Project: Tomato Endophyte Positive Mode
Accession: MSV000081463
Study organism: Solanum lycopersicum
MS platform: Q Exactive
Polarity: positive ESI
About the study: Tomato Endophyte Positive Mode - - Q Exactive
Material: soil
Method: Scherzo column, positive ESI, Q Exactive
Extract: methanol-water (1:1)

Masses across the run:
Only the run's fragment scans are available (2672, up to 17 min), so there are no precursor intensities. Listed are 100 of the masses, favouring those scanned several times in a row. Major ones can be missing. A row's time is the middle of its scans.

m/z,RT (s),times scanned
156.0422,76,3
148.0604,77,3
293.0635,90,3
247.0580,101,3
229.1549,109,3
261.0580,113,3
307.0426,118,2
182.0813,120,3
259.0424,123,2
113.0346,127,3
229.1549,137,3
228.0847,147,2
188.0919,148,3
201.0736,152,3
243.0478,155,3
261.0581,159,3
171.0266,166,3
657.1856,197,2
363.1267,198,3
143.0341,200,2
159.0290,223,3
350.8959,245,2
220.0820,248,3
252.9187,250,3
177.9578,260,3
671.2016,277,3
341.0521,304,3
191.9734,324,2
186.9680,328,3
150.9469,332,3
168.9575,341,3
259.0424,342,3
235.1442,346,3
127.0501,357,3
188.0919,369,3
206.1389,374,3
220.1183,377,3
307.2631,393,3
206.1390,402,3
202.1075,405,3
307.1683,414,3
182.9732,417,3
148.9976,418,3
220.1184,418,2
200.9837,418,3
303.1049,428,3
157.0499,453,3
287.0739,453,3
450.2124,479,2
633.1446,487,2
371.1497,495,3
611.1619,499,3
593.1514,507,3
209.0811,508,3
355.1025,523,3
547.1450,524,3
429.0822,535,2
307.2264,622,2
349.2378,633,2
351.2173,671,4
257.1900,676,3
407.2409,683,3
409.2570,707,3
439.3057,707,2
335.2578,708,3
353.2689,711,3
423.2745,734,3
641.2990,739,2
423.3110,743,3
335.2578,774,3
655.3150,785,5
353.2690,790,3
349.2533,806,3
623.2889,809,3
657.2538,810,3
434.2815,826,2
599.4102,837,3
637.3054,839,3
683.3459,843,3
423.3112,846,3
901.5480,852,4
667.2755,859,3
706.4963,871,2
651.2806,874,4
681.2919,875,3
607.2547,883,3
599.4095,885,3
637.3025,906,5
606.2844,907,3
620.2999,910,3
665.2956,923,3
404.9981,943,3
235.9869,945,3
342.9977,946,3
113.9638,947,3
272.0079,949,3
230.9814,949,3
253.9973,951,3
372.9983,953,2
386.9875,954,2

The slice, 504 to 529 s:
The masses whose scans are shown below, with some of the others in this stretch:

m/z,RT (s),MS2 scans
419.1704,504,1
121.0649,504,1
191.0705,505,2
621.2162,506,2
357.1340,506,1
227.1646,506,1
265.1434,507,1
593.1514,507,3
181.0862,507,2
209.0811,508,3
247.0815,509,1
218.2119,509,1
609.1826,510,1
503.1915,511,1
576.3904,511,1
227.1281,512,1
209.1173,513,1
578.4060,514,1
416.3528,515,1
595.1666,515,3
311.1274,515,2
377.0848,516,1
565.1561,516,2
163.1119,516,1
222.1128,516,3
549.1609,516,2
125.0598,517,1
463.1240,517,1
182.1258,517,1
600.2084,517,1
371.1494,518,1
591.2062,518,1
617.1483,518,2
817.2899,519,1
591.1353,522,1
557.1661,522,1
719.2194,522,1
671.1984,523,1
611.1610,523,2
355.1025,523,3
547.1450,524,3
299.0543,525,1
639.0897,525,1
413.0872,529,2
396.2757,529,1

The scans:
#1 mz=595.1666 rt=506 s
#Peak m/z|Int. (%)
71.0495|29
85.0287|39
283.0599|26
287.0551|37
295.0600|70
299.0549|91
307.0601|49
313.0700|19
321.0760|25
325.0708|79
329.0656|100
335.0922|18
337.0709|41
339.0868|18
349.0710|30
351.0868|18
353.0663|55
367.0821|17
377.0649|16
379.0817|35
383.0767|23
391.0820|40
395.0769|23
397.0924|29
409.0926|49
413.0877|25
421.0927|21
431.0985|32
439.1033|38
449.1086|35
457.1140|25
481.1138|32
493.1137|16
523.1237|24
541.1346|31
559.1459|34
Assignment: The ion is C27H31O15+. This scan alone may not settle the call. (p = 0.98).
Assigned peaks: 71.0495 C4H7O+ | 85.0287 C4H5O2+ | 283.0599 C16H11O5+ | 287.0551 C15H11O6+ | 295.0600 C17H11O5+ | 299.0549 C16H11O6+ | 307.0601 C18H11O5+ | 313.0700 C17H13O6+ | 321.0760 C19H13O5+ | 325.0708 C18H13O6+ | 329.0656 C17H13O7+ | 335.0922 C20H15O5+ | 337.0709 C19H13O6+ | 339.0868 C19H15O6+ | 351.0868 C20H15O6+ | 353.0663 C19H13O7+ | 367.0821 C20H15O7+ | 383.0767 C20H15O8+ | 397.0924 C21H17O8+ (loss of C6H14O7) | 413.0877 C21H17O9+ (loss of C6H14O6) | 431.0985 C21H19O10+ (loss of C6H12O5) | 449.1086 C21H21O11+ (loss of C6H10O4) | 457.1140 C23H21O10+ (loss of C4H10O5) | 481.1138 C25H21O10+ | 493.1137 C26H21O10+ | 523.1237 C27H23O11+ | 541.1346 C27H25O12+ (loss of 3 H2O) | 559.1459 C27H27O13+ (loss of 2 H2O)

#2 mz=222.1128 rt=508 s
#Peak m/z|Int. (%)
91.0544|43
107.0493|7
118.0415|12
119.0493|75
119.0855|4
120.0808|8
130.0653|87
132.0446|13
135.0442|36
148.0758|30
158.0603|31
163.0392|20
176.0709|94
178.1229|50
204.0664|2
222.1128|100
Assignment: The ion is C12H16NO3+. (p = 0.98).
Assigned peaks: 91.0544 C7H7+ (loss of C5H9NO3) | 107.0493 C7H7O+ (loss of C5H9NO2) | 118.0415 C8H6O+• | 119.0493 C8H7O+ (loss of C4H9NO2) | 120.0808 C8H10N+ (loss of C4H6O3) | 130.0653 C9H8N+ (loss of C3H8O3) | 132.0446 C8H6NO+ (loss of C4H10O2) | 135.0442 C8H7O2+ (loss of C4H9NO) | 148.0758 C9H10NO+ (loss of C3H6O2) | 158.0603 C10H8NO+ | 163.0392 C9H7O3+ (loss of C3H9N) | 176.0709 C10H10NO2+ (loss of C2H6O) | 178.1229 C11H16NO+ (loss of CO2) | 222.1128 precursor

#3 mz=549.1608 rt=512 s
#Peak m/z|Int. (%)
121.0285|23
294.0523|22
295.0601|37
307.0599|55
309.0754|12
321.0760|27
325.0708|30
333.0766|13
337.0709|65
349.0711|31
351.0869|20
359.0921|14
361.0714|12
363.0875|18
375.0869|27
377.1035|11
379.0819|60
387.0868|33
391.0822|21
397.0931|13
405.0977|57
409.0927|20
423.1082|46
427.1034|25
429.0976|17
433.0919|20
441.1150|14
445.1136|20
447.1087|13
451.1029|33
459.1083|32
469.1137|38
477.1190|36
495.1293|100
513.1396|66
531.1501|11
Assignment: Level 3: related to the [M+H]+ ion of Isoviolanthin, CC1OC(c2c(O)c(C3OC(CO)C(O)C(O)C3O)c3oc(-c4ccc(O)cc4)cc(=O)c3c2O)C(O)C(O)C1O, with -CH2O (-30.0106 Da). That gives C26H28O13 ([M+H]+).
Assigned peaks: 121.0285 C7H5O2+ | 294.0523 C17H10O5+• | 295.0601 C17H11O5+ | 307.0599 C18H11O5+ | 309.0754 C18H13O5+ | 321.0760 C19H13O5+ | 325.0708 C18H13O6+ | 337.0709 C19H13O6+ | 351.0869 C20H15O6+ (loss of C6H14O7) | 387.0868 C23H15O6+ | 397.0931 C21H17O8+ (loss of C5H12O5) | 405.0977 C23H17O7+ | 423.1082 C23H19O8+ | 427.1034 C22H19O9+ (loss of C4H10O4) | 429.0976 C25H17O7+ | 433.0919 C24H17O8+ | 445.1136 C22H21O10+ (loss of C4H8O3) | 447.1087 C25H19O8+ | 451.1029 C24H19O9+ | 459.1083 C26H19O8+ | 469.1137 C24H21O10+ | 477.1190 C26H21O9+ | 495.1293 C26H23O10+ (loss of 3 H2O) | 513.1396 C26H25O11+ (loss of 2 H2O) | 531.1501 C26H27O12+ (loss of H2O)

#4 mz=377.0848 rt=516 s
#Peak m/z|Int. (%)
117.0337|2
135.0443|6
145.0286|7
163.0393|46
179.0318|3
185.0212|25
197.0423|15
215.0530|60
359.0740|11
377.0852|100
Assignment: Neutral formula C16H18O9 ([M+Na]+); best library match Chlorogenic Acid, SMILES O=C(C=Cc1ccc(O)c(O)c1)OC1CC(O)(C(=O)O)CC(O)C1O. Isomers are not excluded.
Assigned peaks: 163.0393 C9H7O3+ caffeoyl acylium | 185.0212 C9H6NaO3+ (loss of C7H12O6) | 197.0423 C7H10NaO5+ (loss of C9H8O4) | 215.0530 C7H12NaO6+ (loss of C9H6O3) | 359.0740 C16H16NaO8+ (loss of H2O) | 377.0852 precursor

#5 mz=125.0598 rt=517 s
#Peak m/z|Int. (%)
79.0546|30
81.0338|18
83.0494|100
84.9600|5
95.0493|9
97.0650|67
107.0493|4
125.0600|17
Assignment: The ion is C7H9O2+. (p = 1.00).
Assigned peaks: 79.0546 C6H7+ (loss of CH2O2) | 81.0338 C5H5O+ (loss of C2H4O) | 83.0494 C5H7O+ (loss of C2H2O) | 95.0493 C6H7O+ (loss of CH2O) | 97.0650 C6H9O+ (loss of CO) | 107.0493 C7H7O+ (loss of H2O) | 125.0600 precursor

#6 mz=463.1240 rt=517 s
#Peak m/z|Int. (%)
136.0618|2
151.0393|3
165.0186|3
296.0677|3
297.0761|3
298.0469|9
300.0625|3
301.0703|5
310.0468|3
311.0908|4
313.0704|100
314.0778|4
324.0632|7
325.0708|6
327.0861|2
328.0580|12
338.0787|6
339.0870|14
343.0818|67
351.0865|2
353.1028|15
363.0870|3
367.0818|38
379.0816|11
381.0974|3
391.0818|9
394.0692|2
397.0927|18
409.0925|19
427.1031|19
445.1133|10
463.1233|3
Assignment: Putatively Isoscoparin (C22H22O11, [M+H]+): c1(O)c(C2OC(CO)C(O)C(O)C2O)c(O)cc2oc(-c3ccc(O)c(OC)c3)cc(=O)c12 A positional isomer or stereoisomer could give the same spectrum.
Assigned peaks: 151.0393 C8H7O3+ | 165.0186 C8H5O4+ | 297.0761 C17H13O5+ (loss of C5H10O6) | 301.0703 C16H13O6+ (loss of C6H10O5) | 311.0908 C18H15O5+ (loss of C4H8O6) | 313.0704 C17H13O6+ (loss of C5H10O5) | 325.0708 C18H13O6+ (loss of C4H10O5) | 327.0861 C18H15O6+ (loss of C4H8O5) | 328.0580 C17H12O7+• | 339.0870 C19H15O6+ (loss of C3H8O5) | 343.0818 C18H15O7+ (loss of C4H8O4) | 351.0865 C20H15O6+ | 353.1028 C20H17O6+ (loss of C2H6O5) | 363.0870 C21H15O6+ | 367.0818 C20H15O7+ | 379.0816 C21H15O7+ | 381.0974 C21H17O7+ | 391.0818 C22H15O7+ | 397.0927 C21H17O8+ | 409.0925 C22H17O8+ (loss of 3 H2O) | 427.1031 C22H19O9+ (loss of 2 H2O) | 445.1133 C22H21O10+ (loss of H2O) | 463.1233 precursor

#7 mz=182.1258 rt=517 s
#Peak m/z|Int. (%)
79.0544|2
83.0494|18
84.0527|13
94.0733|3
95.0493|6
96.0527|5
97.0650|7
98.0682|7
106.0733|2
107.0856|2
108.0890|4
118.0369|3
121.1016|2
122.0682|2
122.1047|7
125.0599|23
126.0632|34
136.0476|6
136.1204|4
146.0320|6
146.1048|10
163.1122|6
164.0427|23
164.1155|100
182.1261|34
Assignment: The ion is C11H17O2+. What was isolated is the M+1 isotope of that ion.

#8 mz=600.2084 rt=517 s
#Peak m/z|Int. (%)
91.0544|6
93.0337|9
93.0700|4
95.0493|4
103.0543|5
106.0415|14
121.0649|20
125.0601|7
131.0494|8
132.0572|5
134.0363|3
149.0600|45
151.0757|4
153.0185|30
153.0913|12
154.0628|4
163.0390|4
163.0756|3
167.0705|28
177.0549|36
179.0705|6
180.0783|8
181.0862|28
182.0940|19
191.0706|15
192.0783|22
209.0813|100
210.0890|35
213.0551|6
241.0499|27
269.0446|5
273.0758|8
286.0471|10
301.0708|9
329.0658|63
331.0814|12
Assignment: C30H34NO12+; most likely C30H30O12 as [M+NH4]+. No structure assigned. (p = 0.91).
Structure candidates for C30H30O12 [M+NH4]+, most likely first: COc1cc(C(OC)C(COC(C)=O)Oc2c(OC)cc(-c3cc(=O)c4c(O)cc(O)cc4o3)cc2OC)ccc1O 0.11 | not listed 0.89
Assigned peaks: 91.0544 C7H7+ | 93.0337 C6H5O+ | 93.0700 C7H9+ | 103.0543 C8H7+ | 106.0415 C7H6O+• | 121.0649 C8H9O+ | 125.0601 C7H9O2+ | 131.0494 C9H7O+ | 149.0600 C9H9O2+ | 153.0185 C7H5O4+ | 153.0913 C9H13O2+ | 163.0390 C9H7O3+ | 167.0705 C9H11O3+ | 177.0549 C10H9O3+ | 179.0705 C10H11O3+ | 181.0862 C10H13O3+ | 182.0940 C10H14O3+• | 191.0706 C11H11O3+ | 192.0783 C11H12O3+• | 209.0813 C11H13O4+ | 210.0890 C11H14O4+• | 213.0551 C13H9O3+ | 241.0499 C14H9O4+ | 269.0446 C15H9O5+ | 273.0758 C15H13O5+ | 301.0708 C16H13O6+ | 329.0658 C17H13O7+ | 331.0814 C17H15O7+

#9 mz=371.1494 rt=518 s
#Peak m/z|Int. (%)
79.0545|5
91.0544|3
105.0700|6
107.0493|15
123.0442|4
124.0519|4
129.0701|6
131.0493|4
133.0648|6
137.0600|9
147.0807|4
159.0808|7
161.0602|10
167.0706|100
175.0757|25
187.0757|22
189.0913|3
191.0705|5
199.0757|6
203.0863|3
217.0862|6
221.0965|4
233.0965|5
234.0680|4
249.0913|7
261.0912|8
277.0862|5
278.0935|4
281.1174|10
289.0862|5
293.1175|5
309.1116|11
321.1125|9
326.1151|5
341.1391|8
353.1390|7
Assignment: Ion formula probably C21H23O6+. (p = 0.88).
Assigned peaks: 79.0545 C6H7+ | 105.0700 C8H9+ | 107.0493 C7H7O+ | 129.0701 C10H9+ | 133.0648 C9H9O+ | 137.0600 C8H9O2+ | 147.0807 C10H11O+ | 159.0808 C11H11O+ | 161.0602 C10H9O2+ | 167.0706 C9H11O3+ | 175.0757 C11H11O2+ (loss of C10H12O4) | 187.0757 C12H11O2+ (loss of C9H12O4) | 191.0705 C11H11O3+ (loss of C10H12O3) | 199.0757 C13H11O2+ (loss of C8H12O4) | 217.0862 C13H13O3+ (loss of C8H10O3) | 221.0965 C16H13O+ (loss of C5H10O5) | 233.0965 C17H13O+ (loss of C4H10O5) | 249.0913 C17H13O2+ (loss of C4H10O4) | 261.0912 C18H13O2+ | 277.0862 C18H13O3+ | 281.1174 C18H17O3+ (loss of C3H6O3) | 289.0862 C19H13O3+ | 293.1175 C19H17O3+ (loss of C2H6O3) | 309.1116 C19H17O4+ (loss of C2H6O2) | 321.1125 C20H17O4+ | 341.1391 C20H21O5+ (loss of CH2O) | 353.1390 C21H21O5+ (loss of H2O)

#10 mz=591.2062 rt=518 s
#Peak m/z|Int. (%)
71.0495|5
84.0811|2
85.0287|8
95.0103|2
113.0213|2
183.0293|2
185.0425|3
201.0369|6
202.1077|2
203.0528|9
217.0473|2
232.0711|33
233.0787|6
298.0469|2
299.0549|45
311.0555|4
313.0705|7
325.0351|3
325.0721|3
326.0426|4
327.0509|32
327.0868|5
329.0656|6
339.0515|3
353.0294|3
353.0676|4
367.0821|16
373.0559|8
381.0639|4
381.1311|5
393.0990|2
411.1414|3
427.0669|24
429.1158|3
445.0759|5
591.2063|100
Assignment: C27H36NaO13+; most likely C27H36O13 as [M+Na]+. No structure assigned. This scan alone may not settle the call. (p = 0.72).
Assigned peaks: 71.0495 C4H7O+ | 85.0287 C4H5O2+ | 95.0103 C3H4NaO2+ | 113.0213 C3H6NaO3+ | 185.0425 C6H10NaO5+ | 201.0369 C6H10NaO6+ | 203.0528 C6H12NaO6+ | 217.0473 C10H10NaO4+ | 232.0711 C11H13NaO4+• | 233.0787 C11H14NaO4+ | 299.0549 C16H11O6+ | 311.0555 C17H11O6+ | 313.0705 C17H13O6+ | 325.0351 C17H9O7+ | 325.0721 C18H13O6+ | 327.0868 C18H15O6+ | 329.0656 C17H13O7+ | 381.0639 C11H18NaO13+ | 381.1311 C20H22NaO6+ | 411.1414 C21H24NaO7+ (loss of C6H12O6) | 429.1158 C20H22NaO9+ (loss of C7H14O4) | 445.0759 C19H18NaO11+ (loss of C8H18O2) | 591.2063 precursor

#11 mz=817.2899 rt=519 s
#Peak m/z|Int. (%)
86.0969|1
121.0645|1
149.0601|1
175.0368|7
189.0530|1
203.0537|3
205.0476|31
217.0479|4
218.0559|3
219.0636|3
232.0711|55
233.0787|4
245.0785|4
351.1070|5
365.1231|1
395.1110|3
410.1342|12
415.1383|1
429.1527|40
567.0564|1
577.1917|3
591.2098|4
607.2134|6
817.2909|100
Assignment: C38H50NaO18+; most likely C38H50O18 as [M+Na]+. No structure assigned. (p = 0.85).
Structure candidates for C38H50O18 [M+Na]+, most likely first: COc1cc(C(O)C(CO)Oc2c(OC)cc(C(O)C(CO)Oc3c(OC)cc(C=CCO)cc3OC)cc2OC)ccc1OC1OC(CO)C(O)C(O)C1O (in silico) 0.12 | not listed 0.88
Assigned peaks: 175.0368 C8H8NaO3+ | 203.0537 C6H12NaO6+ | 205.0476 C9H10NaO4+ | 217.0479 C10H10NaO4+ | 219.0636 C10H12NaO4+ | 232.0711 C11H13NaO4+• | 233.0787 C11H14NaO4+ | 245.0785 C12H14NaO4+ | 395.1110 C20H20NaO7+ | 410.1342 C21H23NaO7+• | 429.1527 C21H26NaO8+ | 607.2134 C31H36NaO11+ | 817.2909 precursor

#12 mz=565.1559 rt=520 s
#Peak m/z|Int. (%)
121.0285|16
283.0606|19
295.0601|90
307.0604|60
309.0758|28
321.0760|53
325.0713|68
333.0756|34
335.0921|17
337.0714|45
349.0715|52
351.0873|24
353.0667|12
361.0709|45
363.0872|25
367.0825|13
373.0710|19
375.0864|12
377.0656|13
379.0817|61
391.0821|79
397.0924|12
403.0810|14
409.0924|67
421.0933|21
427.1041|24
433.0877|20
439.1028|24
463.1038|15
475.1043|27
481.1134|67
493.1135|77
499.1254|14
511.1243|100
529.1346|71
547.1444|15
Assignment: Schaftoside, O=c1cc(-c2ccc(O)cc2)oc2c(C3OCC(O)C(O)C3O)c(O)c(C3OC(CO)C(O)C(O)C3O)c(O)c12 or a close isomer (C26H28O14, [M+H]+). (p = 0.98).
Structure candidates for C26H28O14 [M+H]+, most likely first: Schaftoside, O=c1cc(-c2ccc(O)cc2)oc2c(C3OCC(O)C(O)C3O)c(O)c(C3OC(CO)C(O)C(O)C3O)c(O)c12 0.12 | Isoschaftoside, O=c1cc(-c2ccc(O)cc2)oc2c(C3OC(CO)C(O)C(O)C3O)c(O)c(C3OCC(O)C(O)C3O)c(O)c12 0.08 | O=c1c(C2OCC(O)C(O)C2O)c(-c2ccc(O)cc2)oc2cc(O)c(C3OC(CO)C(O)C(O)C3O)c(O)c12 0.04 | not listed 0.76
Assigned peaks: 121.0285 C7H5O2+ | 283.0606 C16H11O5+ | 295.0601 C17H11O5+ | 307.0604 C18H11O5+ | 309.0758 C18H13O5+ | 321.0760 C19H13O5+ | 325.0713 C18H13O6+ | 335.0921 C20H15O5+ | 337.0714 C19H13O6+ | 351.0873 C20H15O6+ | 353.0667 C19H13O7+ | 367.0825 C20H15O7+ (loss of C6H14O7) | 397.0924 C21H17O8+ (loss of C5H12O6) | 403.0810 C23H15O7+ | 421.0933 C23H17O8+ | 427.1041 C22H19O9+ (loss of C4H10O5) | 439.1028 C23H19O9+ | 463.1038 C25H19O9+ | 475.1043 C26H19O9+ | 481.1134 C25H21O10+ | 493.1135 C26H21O10+ | 499.1254 C25H23O11+ | 511.1243 C26H23O11+ (loss of 3 H2O) | 529.1346 C26H25O12+ (loss of 2 H2O) | 547.1444 C26H27O13+ (loss of H2O)

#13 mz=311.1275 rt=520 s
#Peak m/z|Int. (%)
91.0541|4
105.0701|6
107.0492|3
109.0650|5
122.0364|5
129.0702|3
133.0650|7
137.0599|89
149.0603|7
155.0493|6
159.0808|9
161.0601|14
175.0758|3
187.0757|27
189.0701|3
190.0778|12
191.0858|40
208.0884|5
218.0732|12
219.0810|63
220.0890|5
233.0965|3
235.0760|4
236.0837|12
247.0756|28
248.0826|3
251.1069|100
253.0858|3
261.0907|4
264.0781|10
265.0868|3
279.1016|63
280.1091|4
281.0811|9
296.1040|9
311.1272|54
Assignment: The ion is C19H19O4+. (p = 1.00).
Assigned peaks: 105.0701 C8H9+ | 109.0650 C7H9O+ | 133.0650 C9H9O+ (loss of C10H10O3) | 137.0599 C8H9O2+ (loss of C11H10O2) | 149.0603 C9H9O2+ (loss of C10H10O2) | 155.0493 C11H7O+ (loss of C8H12O3) | 159.0808 C11H11O+ (loss of C8H8O3) | 161.0601 C10H9O2+ (loss of C9H10O2) | 187.0757 C12H11O2+ (loss of C7H8O2) | 190.0778 C15H10+• | 191.0858 C15H11+ (loss of C4H8O4) | 218.0732 C16H10O+• | 219.0810 C16H11O+ (loss of C3H8O3) | 236.0837 C16H12O2+• | 247.0756 C17H11O2+ | 251.1069 C17H15O2+ (loss of C2H4O2) | 279.1016 C18H15O3+ (loss of CH4O) | 281.0811 C17H13O4+ (loss of C2H6) | 311.1272 precursor

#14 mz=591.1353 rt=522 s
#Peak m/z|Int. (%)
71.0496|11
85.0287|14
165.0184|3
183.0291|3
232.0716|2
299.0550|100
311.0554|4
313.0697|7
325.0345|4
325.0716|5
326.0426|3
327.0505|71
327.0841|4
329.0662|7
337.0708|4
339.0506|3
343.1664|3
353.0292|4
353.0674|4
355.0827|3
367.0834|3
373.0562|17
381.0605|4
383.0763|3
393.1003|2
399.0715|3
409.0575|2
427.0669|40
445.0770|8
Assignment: C27H27O15+; most likely C27H26O15 as [M+H]+. No structure assigned. (p = 0.94).
Assigned peaks: 71.0496 C4H7O+ | 85.0287 C4H5O2+ | 299.0550 C16H11O6+ | 311.0554 C17H11O6+ | 313.0697 C17H13O6+ | 325.0716 C18H13O6+ | 327.0505 C17H11O7+ | 329.0662 C17H13O7+ | 353.0674 C19H13O7+ | 373.0562 C18H13O9+ | 381.0605 C20H13O8+ | 427.0669 C21H15O10+ (loss of C6H12O5) | 445.0770 C21H17O11+ (loss of C6H10O4)

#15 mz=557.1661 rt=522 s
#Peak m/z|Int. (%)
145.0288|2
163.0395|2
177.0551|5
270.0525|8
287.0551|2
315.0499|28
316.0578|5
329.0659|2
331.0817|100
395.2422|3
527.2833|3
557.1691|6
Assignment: Precursor ion composition C28H29O12+; no structure assigned.
Assigned peaks: 177.0551 C10H9O3+ | 315.0499 C16H11O7+ | 331.0817 C17H15O7+ | 557.1691 precursor

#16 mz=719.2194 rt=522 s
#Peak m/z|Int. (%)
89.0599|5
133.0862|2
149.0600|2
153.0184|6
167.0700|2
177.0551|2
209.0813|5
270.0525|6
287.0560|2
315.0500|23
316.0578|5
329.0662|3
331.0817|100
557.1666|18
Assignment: Ion formula probably C34H39O17+. (p = 0.81).
Assigned peaks: 89.0599 C4H9O2+ | 153.0184 C7H5O4+ | 209.0813 C11H13O4+ | 315.0500 C16H11O7+ | 331.0817 C17H15O7+ | 557.1666 C28H29O12+ (loss of C6H10O5)

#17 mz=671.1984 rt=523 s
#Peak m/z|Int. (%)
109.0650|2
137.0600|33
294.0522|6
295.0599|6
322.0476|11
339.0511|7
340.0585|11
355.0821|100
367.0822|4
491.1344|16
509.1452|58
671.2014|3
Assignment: C33H35O15+; most likely C33H34O15 as [M+H]+. No structure assigned. (p = 0.86).
Assigned peaks: 137.0600 C8H9O2+ | 295.0599 C17H11O5+ | 322.0476 C18H10O6+• | 339.0511 C18H11O7+ | 340.0585 C18H12O7+• | 355.0821 C19H15O7+ | 367.0822 C20H15O7+ | 491.1344 C27H23O9+ (loss of C6H12O6) | 509.1452 C27H25O10+ (loss of C6H10O5) | 671.2014 precursor

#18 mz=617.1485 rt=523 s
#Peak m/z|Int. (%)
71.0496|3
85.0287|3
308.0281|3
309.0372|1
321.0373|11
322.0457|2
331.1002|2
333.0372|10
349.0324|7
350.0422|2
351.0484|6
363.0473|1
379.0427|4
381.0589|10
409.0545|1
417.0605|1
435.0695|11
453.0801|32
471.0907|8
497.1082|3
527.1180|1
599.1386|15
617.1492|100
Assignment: [M+Na]+ of C27H30O15; probably 2''-O-rhamnosylisoorietin, CC1OC(OC2C(c3c(O)cc4oc(-c5ccc(O)c(O)c5)cc(=O)c4c3O)OC(CO)C(O)C2O)C(O)C(O)C1O or a near isomer. (p = 0.83).
Structure candidates for C27H30O15 [M+Na]+, most likely first: 2''-O-rhamnosylisoorietin, CC1OC(OC2C(c3c(O)cc4oc(-c5ccc(O)c(O)c5)cc(=O)c4c3O)OC(CO)C(O)C2O)C(O)C(O)C1O 0.32 | Orientin 2''-O-rhamnoside, CC1OC(OC2C(c3c(O)cc(O)c4c(=O)cc(-c5ccc(O)c(O)c5)oc34)OC(CO)C(O)C2O)C(O)C(O)C1O 0.04 | not listed 0.64
Assigned peaks: 71.0496 C4H7O+ | 85.0287 C4H5O2+ | 321.0373 C16H10NaO6+ | 331.1002 C12H20NaO9+ | 333.0372 C17H10NaO6+ | 349.0324 C17H10NaO7+ | 351.0484 C17H12NaO7+ | 379.0427 C18H12NaO8+ | 381.0589 C18H14NaO8+ | 409.0545 C19H14NaO9+ | 435.0695 C21H16NaO9+ (loss of C6H14O6) | 453.0801 C21H18NaO10+ (loss of C6H12O5) | 471.0907 C21H20NaO11+ (loss of C6H10O4) | 599.1386 C27H28NaO14+ (loss of H2O) | 617.1492 precursor

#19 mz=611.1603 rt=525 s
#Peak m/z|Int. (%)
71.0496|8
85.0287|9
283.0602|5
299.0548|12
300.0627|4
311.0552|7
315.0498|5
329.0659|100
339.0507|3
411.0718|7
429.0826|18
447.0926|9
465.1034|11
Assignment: The ion is C27H31O16+. (p = 1.00).
Assigned peaks: 71.0496 C4H7O+ | 85.0287 C4H5O2+ | 283.0602 C16H11O5+ | 299.0548 C16H11O6+ | 311.0552 C17H11O6+ | 315.0498 C16H11O7+ | 329.0659 C17H13O7+ | 429.0826 C21H17O10+ (loss of C6H14O6) | 447.0926 C21H19O11+ (loss of C6H12O5) | 465.1034 C21H21O12+ (loss of C6H10O4)

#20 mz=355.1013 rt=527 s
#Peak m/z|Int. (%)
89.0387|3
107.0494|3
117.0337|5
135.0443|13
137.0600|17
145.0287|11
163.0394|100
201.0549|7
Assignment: [M+H]+ of Chlorogenic Acid (C16H18O9); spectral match. O=C(C=Cc1ccc(O)c(O)c1)OC1CC(O)(C(=O)O)CC(O)C1O The spectrum does not separate it from Cryptochlorogenic acid (O=C(C=Cc1ccc(O)c(O)c1)OC1C(O)CC(O)(C(=O)O)CC1O).
Assigned peaks: 89.0387 C7H5+ | 107.0494 C7H7O+ | 117.0337 C8H5O+ | 135.0443 C8H7O2+ | 145.0287 C9H5O2+ | 163.0394 C9H7O3+ (loss of C7H12O6)

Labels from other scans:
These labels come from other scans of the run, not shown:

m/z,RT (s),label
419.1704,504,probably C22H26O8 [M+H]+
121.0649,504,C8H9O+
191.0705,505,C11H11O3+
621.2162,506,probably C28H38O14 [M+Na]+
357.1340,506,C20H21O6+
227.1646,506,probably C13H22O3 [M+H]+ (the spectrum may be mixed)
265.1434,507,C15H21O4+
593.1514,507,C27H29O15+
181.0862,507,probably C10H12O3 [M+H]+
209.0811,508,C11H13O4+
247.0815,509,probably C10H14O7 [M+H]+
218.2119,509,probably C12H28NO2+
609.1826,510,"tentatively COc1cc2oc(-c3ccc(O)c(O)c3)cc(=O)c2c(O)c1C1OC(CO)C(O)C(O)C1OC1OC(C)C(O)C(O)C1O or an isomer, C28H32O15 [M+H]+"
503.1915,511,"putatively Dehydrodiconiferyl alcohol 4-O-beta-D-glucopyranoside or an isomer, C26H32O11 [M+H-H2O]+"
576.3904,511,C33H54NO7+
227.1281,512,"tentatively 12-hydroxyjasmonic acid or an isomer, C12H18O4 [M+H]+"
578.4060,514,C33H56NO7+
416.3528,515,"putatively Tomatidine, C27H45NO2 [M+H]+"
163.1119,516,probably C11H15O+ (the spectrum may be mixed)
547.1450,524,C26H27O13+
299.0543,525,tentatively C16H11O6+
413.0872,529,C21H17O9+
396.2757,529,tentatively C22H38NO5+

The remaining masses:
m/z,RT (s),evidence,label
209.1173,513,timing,probably [M+H-H2O]+ of the molecule that gives 227.1281 (tentatively 12-hydroxyjasmonic acid or an isomer)
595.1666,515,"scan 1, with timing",probably [M+H]+ of the molecule that gives 617.1483 (likely 2''-O-rhamnosylisoorietin or an isomer)
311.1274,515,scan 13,C19H19O4+
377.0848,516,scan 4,"putatively Chlorogenic Acid, C16H18O9 [M+Na]+"
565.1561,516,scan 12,"Schaftoside or an isomer, C26H28O14 [M+H]+"
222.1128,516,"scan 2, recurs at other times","C12H16NO3+ (perhaps background, or a peak's tail)"
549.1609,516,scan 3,probably C26H28O13 [M+H]+
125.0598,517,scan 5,C7H9O2+
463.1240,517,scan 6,"putatively Isoscoparin, C22H22O11 [M+H]+"
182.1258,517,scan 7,perhaps an isotope peak of C11H17O2+
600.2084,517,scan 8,probably C30H30O12 [M+NH4]+
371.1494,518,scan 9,tentatively C21H23O6+
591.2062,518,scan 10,probably C27H36O13 [M+Na]+
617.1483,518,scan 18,"likely 2''-O-rhamnosylisoorietin or an isomer, C27H30O15 [M+Na]+"
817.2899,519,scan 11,probably C38H50O18 [M+Na]+
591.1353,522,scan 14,probably C27H26O15 [M+H]+
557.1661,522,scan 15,C28H29O12+
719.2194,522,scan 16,tentatively C34H39O17+
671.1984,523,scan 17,probably C33H34O15 [M+H]+
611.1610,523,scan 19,C27H31O16+
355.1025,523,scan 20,"putatively Chlorogenic Acid or an isomer, C16H18O9 [M+H]+"
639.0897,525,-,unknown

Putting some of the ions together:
- At 512 s, 2 masses probably come from one molecule, tentatively 12-hydroxyjasmonic acid or an isomer (C12H18O4): 227.1281 [M+H]+ and 209.1173 [M+H-H2O]+.
- At 518 s, 2 masses probably come from one molecule, likely 2''-O-rhamnosylisoorietin or an isomer (C27H30O15): 617.1483 [M+Na]+ and 595.1666 [M+H]+.